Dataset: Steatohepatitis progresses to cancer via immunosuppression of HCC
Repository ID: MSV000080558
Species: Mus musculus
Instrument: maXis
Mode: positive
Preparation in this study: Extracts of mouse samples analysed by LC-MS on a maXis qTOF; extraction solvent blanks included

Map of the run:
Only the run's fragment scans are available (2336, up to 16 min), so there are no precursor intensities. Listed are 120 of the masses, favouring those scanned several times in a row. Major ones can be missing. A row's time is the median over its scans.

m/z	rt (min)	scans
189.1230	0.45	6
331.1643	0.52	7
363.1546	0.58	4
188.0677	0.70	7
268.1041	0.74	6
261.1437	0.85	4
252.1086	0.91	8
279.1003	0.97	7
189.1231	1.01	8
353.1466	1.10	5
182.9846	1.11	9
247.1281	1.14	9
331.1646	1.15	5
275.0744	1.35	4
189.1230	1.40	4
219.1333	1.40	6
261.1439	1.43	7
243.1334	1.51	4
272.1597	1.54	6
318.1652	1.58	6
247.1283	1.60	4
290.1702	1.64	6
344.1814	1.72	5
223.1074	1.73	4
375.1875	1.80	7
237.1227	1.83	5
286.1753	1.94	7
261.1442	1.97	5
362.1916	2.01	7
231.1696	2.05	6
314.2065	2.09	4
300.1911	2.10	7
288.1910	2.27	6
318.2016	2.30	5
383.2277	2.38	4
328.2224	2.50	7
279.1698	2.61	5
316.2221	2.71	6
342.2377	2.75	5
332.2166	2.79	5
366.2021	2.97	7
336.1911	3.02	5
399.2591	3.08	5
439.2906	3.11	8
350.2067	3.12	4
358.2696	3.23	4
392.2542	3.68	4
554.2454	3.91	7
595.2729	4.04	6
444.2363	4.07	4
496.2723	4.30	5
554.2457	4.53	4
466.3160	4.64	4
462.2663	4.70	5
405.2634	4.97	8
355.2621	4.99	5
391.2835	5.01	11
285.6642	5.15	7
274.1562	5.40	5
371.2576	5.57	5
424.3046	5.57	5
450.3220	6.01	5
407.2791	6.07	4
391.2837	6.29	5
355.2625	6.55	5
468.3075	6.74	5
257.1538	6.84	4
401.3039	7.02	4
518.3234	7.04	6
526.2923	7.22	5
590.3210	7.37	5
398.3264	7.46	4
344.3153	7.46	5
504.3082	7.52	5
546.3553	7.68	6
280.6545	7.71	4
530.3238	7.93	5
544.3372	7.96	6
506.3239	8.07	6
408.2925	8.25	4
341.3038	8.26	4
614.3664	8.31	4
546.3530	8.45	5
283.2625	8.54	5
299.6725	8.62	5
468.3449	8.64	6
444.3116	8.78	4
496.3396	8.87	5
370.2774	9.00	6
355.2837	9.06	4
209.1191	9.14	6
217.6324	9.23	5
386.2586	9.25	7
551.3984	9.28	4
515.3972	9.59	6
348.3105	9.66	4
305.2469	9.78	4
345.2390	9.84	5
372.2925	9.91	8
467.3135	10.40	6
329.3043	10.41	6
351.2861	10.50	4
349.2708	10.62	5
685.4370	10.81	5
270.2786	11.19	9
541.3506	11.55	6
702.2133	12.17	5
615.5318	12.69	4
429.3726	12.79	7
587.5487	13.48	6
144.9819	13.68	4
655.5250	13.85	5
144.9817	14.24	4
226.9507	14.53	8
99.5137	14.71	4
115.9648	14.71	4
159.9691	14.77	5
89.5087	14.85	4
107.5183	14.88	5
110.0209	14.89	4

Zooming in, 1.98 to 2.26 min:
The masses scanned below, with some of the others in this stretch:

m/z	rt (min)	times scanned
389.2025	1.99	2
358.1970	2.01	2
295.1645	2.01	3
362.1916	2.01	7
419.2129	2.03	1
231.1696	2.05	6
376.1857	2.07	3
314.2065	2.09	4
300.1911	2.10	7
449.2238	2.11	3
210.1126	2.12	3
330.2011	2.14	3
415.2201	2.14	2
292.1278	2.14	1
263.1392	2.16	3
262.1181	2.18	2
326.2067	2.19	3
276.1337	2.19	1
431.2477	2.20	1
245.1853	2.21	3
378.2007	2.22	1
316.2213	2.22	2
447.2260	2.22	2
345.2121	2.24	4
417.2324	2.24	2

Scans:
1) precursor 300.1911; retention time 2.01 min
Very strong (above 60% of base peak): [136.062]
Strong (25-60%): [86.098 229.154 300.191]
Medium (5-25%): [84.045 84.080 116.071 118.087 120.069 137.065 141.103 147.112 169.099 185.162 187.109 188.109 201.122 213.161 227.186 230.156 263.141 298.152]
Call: Ion C14H26N3O4+, likely [M+H]+ of C14H25N3O4; structure open. A better scan would help confirm this. Confidence 0.79.
Ranked candidates for C14H25N3O4 [M+H]+: Ala-Pro-Ile, CCC(C)C(NC(=O)C1CCCN1C(=O)C(C)N)C(=O)O (0.15); Ala-Pro-Leu, CC(C)CC(NC(=O)C1CCCN1C(=O)C(C)N)C(=O)O (0.06); not listed (0.79)
Annotated peaks: 300.191 = precursor; 229.154 = C11H21N2O3+ loss of C3H5NO; 213.161 = C11H21N2O2+ loss of C3H5NO2; 141.103 = C7H13N2O+; 136.062 = C7H8N2O+•; 116.071 = C5H10NO2+; 84.080 = C5H10N+; 84.045 = C4H6NO+

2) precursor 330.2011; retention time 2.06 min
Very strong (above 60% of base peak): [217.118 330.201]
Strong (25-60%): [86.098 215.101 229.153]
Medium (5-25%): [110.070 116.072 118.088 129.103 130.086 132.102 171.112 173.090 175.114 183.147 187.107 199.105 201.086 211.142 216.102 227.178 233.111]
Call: Ion C15H28N3O5+, likely [M+H]+ of C15H27N3O5; structure open.

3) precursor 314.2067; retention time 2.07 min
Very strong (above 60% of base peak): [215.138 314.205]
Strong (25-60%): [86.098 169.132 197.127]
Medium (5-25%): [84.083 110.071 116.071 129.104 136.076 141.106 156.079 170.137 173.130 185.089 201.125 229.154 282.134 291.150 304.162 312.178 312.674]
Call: Small ions: 136.076 C8H10NO+, 116.071 C5H10NO2+, 110.071 C5H8N3+.

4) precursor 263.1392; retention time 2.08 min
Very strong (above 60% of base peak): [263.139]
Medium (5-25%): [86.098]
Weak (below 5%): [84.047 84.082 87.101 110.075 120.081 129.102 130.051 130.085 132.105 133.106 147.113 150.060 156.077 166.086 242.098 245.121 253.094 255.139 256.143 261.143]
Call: Best ion formula, uncertain: C14H19N2O3+.

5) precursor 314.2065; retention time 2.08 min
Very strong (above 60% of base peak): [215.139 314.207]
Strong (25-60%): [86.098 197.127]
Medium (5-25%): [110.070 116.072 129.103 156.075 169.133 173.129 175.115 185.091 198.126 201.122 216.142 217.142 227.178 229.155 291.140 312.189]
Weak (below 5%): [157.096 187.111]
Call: Best ion formula, uncertain: C15H28N3O4+. A better scan would help confirm this. Confidence 0.82.
Annotated peaks: 314.207 = precursor; 229.155 = C11H21N2O3+ loss of C4H7NO; 215.139 = C10H19N2O3+ loss of C5H9NO; 187.111 = C13H15O+; 173.129 = C8H17N2O2+; 169.133 = C9H17N2O+; 129.103 = C6H13N2O+

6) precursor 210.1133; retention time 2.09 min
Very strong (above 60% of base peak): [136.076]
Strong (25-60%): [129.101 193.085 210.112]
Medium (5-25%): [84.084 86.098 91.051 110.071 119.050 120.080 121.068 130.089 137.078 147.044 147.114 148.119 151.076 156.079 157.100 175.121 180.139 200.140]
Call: Composition C11H16NO3+; not identified further. A better scan would help confirm this.

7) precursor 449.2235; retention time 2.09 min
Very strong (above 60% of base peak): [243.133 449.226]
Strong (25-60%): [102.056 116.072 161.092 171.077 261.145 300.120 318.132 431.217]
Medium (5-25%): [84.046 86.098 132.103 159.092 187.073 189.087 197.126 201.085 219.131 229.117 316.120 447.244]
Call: Ion C18H33N4O9+, likely [M+H]+ of C18H32N4O9; structure open. Confidence 0.87.
Annotated peaks: 449.226 = precursor; 261.145 = C11H21N2O5+; 243.133 = C11H19N2O4+; 189.087 = C7H13N2O4+; 171.077 = C7H11N2O3+; 161.092 = C6H13N2O3+; 159.092 = C10H11N2+; 132.103 = C6H14NO2+; 102.056 = C4H8NO2+

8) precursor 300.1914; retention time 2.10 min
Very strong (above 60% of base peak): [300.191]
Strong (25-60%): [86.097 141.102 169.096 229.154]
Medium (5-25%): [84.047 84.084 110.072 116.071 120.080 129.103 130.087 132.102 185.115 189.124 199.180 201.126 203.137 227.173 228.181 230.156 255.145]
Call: Ion C14H26N3O4+, likely [M+H]+ of C14H25N3O4; structure open. Confidence 0.94.
Ranked candidates for C14H25N3O4 [M+H]+: Ala-Pro-Ile, CCC(C)C(NC(=O)C1CCCN1C(=O)C(C)N)C(=O)O (0.14); Ala-Pro-Leu, CC(C)CC(NC(=O)C1CCCN1C(=O)C(C)N)C(=O)O (0.07); not listed (0.79)
Annotated peaks: 300.191 = precursor; 229.154 = C11H21N2O3+ loss of C3H5NO; 201.126 = C12H15N3+•; 199.180 = C11H23N2O+; 189.124 = C8H17N2O3+; 141.102 = C7H13N2O+; 132.102 = C6H14NO2+; 130.087 = C6H12NO2+; 129.103 = C6H13N2O+; 120.080 = C8H10N+; 116.071 = C5H10NO2+; 86.097 = C5H12N+

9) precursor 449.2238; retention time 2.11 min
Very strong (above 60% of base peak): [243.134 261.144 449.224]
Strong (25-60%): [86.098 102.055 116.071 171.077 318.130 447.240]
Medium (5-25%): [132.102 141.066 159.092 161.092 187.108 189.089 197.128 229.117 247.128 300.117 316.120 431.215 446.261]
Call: Ion C18H33N4O9+, likely [M+H]+ of C18H32N4O9; structure open. Confidence 0.87.
Annotated peaks: 449.224 = precursor; 431.215 = C18H31N4O8+ loss of H2O; 318.130 = C12H20N3O7+; 316.120 = C17H18NO5+; 261.144 = C11H21N2O5+; 243.134 = C11H19N2O4+; 197.128 = C10H17N2O2+; 187.108 = C8H15N2O3+; 171.077 = C7H11N2O3+; 161.092 = C6H13N2O3+; 159.092 = C10H11N2+; 141.066 = C6H9N2O2+; 132.102 = C6H14NO2+; 116.071 = C5H10NO2+; 102.055 = C4H8NO2+

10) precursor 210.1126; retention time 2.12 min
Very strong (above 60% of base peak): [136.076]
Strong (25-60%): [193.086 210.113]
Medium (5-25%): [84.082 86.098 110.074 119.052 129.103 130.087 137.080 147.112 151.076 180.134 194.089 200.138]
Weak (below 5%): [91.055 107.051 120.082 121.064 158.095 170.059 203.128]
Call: Ion C11H16NO3+, likely [M+H]+ of C11H15NO3; structure open. A better scan would help confirm this. Confidence 0.84.
Ranked candidates for C11H15NO3 [M+H]+: Tyrosine ethyl ester, CCOC(=O)C(N)Cc1ccc(O)cc1 (0.29); not listed (0.71)
Annotated peaks: 210.113 = precursor; 193.086 = C11H13O3+ loss of NH3; 151.076 = C9H11O2+ loss of C2H5NO; 136.076 = C8H10NO+ loss of C3H6O2; 121.064 = C8H9O+ loss of C3H7NO2; 120.082 = C8H10N+ loss of C3H6O3; 84.082 = C5H10N+

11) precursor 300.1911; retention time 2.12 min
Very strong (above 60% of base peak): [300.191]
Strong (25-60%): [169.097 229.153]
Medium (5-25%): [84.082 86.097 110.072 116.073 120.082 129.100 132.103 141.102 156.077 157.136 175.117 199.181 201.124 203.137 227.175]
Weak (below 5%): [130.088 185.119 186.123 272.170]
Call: Ion C14H26N3O4+, likely [M+H]+ of C14H25N3O4; structure open. A better scan would help confirm this. Confidence 0.92.
Ranked candidates for C14H25N3O4 [M+H]+: Ala-Ile-Pro, CCC(C)C(NC(=O)C(C)N)C(=O)N1CCCC1C(=O)O (0.07); Ala-Leu-Pro, CC(C)CC(NC(=O)C(C)N)C(=O)N1CCCC1C(=O)O (0.05); Leu-Ala-Pro, CC(C)CC(N)C(=O)NC(C)C(=O)N1CCCC1C(=O)O (0.04); not listed (0.84)
Annotated peaks: 300.191 = precursor; 227.175 = C12H23N2O2+ loss of C2H3NO2; 201.124 = C9H17N2O3+ loss of C5H9NO; 199.181 = C11H23N2O+; 169.097 = C8H13N2O2+; 156.077 = C6H10N3O2+; 141.102 = C7H13N2O+; 132.103 = C6H14NO2+; 120.082 = C8H10N+; 110.072 = C5H8N3+; 86.097 = C5H12N+; 84.082 = C5H10N+

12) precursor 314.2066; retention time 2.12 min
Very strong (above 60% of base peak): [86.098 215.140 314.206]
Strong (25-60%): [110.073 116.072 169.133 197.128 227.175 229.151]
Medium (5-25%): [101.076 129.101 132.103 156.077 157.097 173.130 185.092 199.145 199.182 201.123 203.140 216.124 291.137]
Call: Best ion formula, uncertain: C15H28N3O4+. A better scan would help confirm this. Confidence 0.82.
Annotated peaks: 314.206 = precursor; 227.175 = C12H23N2O2+ loss of C3H5NO2; 216.124 = C10H18NO4+ loss of C5H10N2; 215.140 = C10H19N2O3+ loss of C5H9NO; 203.140 = C9H19N2O3+; 201.123 = C9H17N2O3+; 199.145 = C10H19N2O2+; 197.128 = C10H17N2O2+; 185.092 = C8H13N2O3+; 169.133 = C9H17N2O+; 157.097 = C7H13N2O2+; 156.077 = C6H10N3O2+; 129.101 = C6H13N2O+

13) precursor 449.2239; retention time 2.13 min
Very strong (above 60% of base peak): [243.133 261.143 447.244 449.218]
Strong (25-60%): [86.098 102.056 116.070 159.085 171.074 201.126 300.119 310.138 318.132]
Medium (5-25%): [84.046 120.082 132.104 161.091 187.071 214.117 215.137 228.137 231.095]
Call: Small ions: 116.070 C5H10NO2+, 102.056 C4H8NO2+.

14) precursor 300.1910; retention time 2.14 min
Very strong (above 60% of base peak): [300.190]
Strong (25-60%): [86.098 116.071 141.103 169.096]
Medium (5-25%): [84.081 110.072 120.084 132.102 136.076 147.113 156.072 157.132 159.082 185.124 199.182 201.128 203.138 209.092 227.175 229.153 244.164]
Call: Small ions: 147.113 C6H15N2O2+, 141.103 C7H13N2O+, 136.076 C8H10NO+, 132.102 C6H14NO2+, 116.071 C5H10NO2+, 84.081 C5H10N+.

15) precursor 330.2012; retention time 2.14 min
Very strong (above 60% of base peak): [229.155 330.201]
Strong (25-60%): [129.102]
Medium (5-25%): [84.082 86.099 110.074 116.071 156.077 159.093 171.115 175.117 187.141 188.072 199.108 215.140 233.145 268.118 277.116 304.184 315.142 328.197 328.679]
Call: Ion C15H28N3O5+, likely [M+H]+ of C15H27N3O5; structure open. Confidence 0.78. Likely class: Carboxylic acids and derivatives.
Ranked candidates for C15H27N3O5 [M+H]+: Thr-Pro-Ile, CCC(C)C(NC(=O)C1CCCN1C(=O)C(N)C(C)O)C(=O)O (0.22); Thr-Pro-Leu, CC(C)CC(NC(=O)C1CCCN1C(=O)C(N)C(C)O)C(=O)O (0.11); Thr-Ile-Pro, CCC(C)C(NC(=O)C(N)C(C)O)C(=O)N1CCCC1C(=O)O (0.05); Thr-Leu-Pro, CC(C)CC(NC(=O)C(N)C(C)O)C(=O)N1CCCC1C(=O)O (0.05); not listed (0.57)
Annotated peaks: 330.201 = precursor; 229.155 = C11H21N2O3+; 215.140 = C10H19N2O3+; 199.108 = C9H15N2O3+; 156.077 = C6H10N3O2+; 129.102 = C6H13N2O+; 116.071 = C5H10NO2+

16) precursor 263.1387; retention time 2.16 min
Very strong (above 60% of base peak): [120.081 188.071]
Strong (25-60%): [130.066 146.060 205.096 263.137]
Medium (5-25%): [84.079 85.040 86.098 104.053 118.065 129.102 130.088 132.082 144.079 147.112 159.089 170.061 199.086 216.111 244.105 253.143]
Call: Ion C14H19N2O3+, likely [M+H]+ of C14H18N2O3; structure open. Confidence 0.74.
Annotated peaks: 263.137 = precursor; 199.086 = C12H11N2O+; 188.071 = C11H10NO2+ loss of C3H9NO; 147.112 = C6H15N2O2+; 146.060 = C9H8NO+; 130.066 = C9H8N+; 129.102 = C6H13N2O+; 120.081 = C8H10N+; 118.065 = C8H8N+; 85.040 = C3H5N2O+

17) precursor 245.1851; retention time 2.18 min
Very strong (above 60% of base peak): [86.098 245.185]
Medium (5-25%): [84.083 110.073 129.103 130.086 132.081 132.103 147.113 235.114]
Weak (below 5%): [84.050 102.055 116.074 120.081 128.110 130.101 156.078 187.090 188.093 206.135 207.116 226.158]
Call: Composition C12H25N2O3+; not identified further. A better scan would help confirm this. Some main peaks are unassigned, so the spectrum may be mixed.

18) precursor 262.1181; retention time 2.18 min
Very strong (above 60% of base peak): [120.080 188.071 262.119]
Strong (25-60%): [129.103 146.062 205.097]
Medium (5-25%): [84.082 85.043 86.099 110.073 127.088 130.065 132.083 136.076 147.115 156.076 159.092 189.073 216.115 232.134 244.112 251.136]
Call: [M+H]+ of C13H15N3O3; probably Glycyl-tryptophan, NCC(=O)NC(Cc1c[nH]c2ccccc12)C(=O)O or a near isomer. Confidence 0.70. Likely class: Carboxylic acids and derivatives. A better scan would help confirm this.
Annotated peaks: 262.119 = precursor; 205.097 = C11H13N2O2+ loss of C2H3NO; 188.071 = C11H10NO2+ loss of C2H6N2O; 159.092 = C10H11N2+; 156.076 = C6H10N3O2+; 136.076 = C8H10NO+; 130.065 = C9H8N+; 120.080 = C8H10N+; 84.082 = C5H10N+

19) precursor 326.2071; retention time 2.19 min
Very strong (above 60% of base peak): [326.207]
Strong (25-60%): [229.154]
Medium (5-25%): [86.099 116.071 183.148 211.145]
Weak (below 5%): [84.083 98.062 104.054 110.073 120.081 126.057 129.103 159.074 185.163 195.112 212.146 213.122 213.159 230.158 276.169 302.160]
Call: Ion C16H28N3O4+, likely [M+H]+ of C16H27N3O4; structure open. Confidence 0.95. Likely class: Polypeptides.
Ranked candidates for C16H27N3O4 [M+H]+: Pro-Ile-Pro, CCC(C)C(NC(=O)C1CCCN1)C(=O)N1CCCC1C(=O)O (0.20); Pro-Pro-Ile, CCC(C)C(NC(=O)C1CCCN1C(=O)C1CCCN1)C(=O)O (0.11); Pro-Leu-Pro, CC(C)CC(NC(=O)C1CCCN1)C(=O)N1CCCC1C(=O)O (0.08); Pro-Pro-Leu, CC(C)CC(NC(=O)C1CCCN1C(=O)C1CCCN1)C(=O)O (0.05); not listed (0.56)
Annotated peaks: 326.207 = precursor; 229.154 = C11H21N2O3+ loss of C5H7NO; 213.159 = C11H21N2O2+; 211.145 = C11H19N2O2+; 195.112 = C10H15N2O2+; 183.148 = C10H19N2O+; 129.103 = C6H13N2O+; 120.081 = C8H10N+; 116.071 = C5H10NO2+

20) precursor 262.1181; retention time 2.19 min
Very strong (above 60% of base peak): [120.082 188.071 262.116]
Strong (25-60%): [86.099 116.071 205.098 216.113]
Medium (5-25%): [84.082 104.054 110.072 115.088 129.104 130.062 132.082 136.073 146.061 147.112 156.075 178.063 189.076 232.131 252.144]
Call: Neutral losses: CH2O2 to 216.113. Small ions: 116.071 C5H10NO2+.

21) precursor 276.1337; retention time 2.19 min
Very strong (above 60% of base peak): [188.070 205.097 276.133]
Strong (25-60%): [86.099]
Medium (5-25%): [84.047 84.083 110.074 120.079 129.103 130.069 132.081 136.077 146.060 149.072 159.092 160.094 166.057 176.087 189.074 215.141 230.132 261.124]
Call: [M+H]+ of C14H17N3O3; a weak lead is Alanyl-tryptophan, CC(N)C(=O)NC(Cc1c[nH]c2ccccc12)C(=O)O or something close to it. Confidence 0.53. Likely class: Carboxylic acids and derivatives. A better scan would help confirm this.
Annotated peaks: 276.133 = precursor; 215.141 = C13H17N3+•; 205.097 = C11H13N2O2+ loss of C3H5NO; 188.070 = C11H10NO2+ loss of C3H8N2O; 159.092 = C10H11N2+; 146.060 = C9H8NO+; 132.081 = C9H10N+; 129.103 = C6H13N2O+

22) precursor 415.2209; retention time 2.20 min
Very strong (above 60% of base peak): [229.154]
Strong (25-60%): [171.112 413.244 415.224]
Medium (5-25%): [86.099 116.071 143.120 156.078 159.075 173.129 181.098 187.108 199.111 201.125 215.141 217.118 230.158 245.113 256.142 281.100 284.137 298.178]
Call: Small ions: 116.071 C5H10NO2+.

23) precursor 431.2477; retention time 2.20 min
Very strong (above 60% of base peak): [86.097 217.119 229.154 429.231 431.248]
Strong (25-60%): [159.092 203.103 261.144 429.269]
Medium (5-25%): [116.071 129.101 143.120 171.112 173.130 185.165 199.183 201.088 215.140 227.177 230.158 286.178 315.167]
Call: Small ions: 159.092 C10H11N2+, 116.071 C5H10NO2+.

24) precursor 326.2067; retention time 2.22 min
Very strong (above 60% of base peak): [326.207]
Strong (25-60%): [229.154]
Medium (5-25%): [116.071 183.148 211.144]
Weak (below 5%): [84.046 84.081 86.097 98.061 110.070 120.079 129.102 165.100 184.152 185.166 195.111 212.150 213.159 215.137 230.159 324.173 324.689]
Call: Ion C16H28N3O4+, likely [M+H]+ of C16H27N3O4; structure open. Confidence 0.95. Likely class: Polypeptides.
Ranked candidates for C16H27N3O4 [M+H]+: Pro-Ile-Pro, CCC(C)C(NC(=O)C1CCCN1)C(=O)N1CCCC1C(=O)O (0.20); Pro-Pro-Ile, CCC(C)C(NC(=O)C1CCCN1C(=O)C1CCCN1)C(=O)O (0.11); Pro-Leu-Pro, CC(C)CC(NC(=O)C1CCCN1)C(=O)N1CCCC1C(=O)O (0.08); Pro-Pro-Leu, CC(C)CC(NC(=O)C1CCCN1C(=O)C1CCCN1)C(=O)O (0.05); not listed (0.56)
Annotated peaks: 326.207 = precursor; 229.154 = C11H21N2O3+ loss of C5H7NO; 213.159 = C11H21N2O2+; 211.144 = C11H19N2O2+; 185.166 = C10H21N2O+; 183.148 = C10H19N2O+; 129.102 = C6H13N2O+; 116.071 = C5H10NO2+; 110.070 = C5H8N3+; 86.097 = C5H12N+

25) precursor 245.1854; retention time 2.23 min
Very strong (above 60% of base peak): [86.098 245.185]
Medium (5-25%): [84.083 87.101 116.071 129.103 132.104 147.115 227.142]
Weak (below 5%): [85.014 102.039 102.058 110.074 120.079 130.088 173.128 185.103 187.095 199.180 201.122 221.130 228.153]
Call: Composition C12H25N2O3+; not identified further. A better scan would help confirm this. Some main peaks are unassigned, so the spectrum may be mixed.

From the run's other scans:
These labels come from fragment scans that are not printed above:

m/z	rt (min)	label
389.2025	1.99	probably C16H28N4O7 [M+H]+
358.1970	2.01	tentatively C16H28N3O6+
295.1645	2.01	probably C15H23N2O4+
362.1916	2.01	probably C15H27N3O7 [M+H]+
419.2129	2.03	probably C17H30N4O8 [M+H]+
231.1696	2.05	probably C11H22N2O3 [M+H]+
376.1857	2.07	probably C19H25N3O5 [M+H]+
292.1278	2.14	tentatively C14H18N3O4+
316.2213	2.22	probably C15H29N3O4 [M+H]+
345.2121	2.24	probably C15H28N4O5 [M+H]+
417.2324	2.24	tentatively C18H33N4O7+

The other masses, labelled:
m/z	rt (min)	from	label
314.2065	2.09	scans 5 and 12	tentatively C15H28N3O4+
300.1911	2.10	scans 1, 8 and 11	probably C14H25N3O4 [M+H]+
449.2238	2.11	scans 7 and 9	probably C18H32N4O9 [M+H]+
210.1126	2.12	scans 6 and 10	probably C11H15NO3 [M+H]+
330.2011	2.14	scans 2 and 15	probably C15H27N3O5 [M+H]+
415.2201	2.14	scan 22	no label
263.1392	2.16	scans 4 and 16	probably C14H18N2O3 [M+H]+
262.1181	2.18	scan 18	likely Glycyl-tryptophan or an isomer, C13H15N3O3 [M+H]+
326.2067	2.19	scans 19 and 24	probably C16H27N3O4 [M+H]+
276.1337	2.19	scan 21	tentatively Alanyl-tryptophan or an isomer, C14H17N3O3 [M+H]+
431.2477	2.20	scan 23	no label
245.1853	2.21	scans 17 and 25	probably C12H25N2O3+ (the spectrum may be mixed)
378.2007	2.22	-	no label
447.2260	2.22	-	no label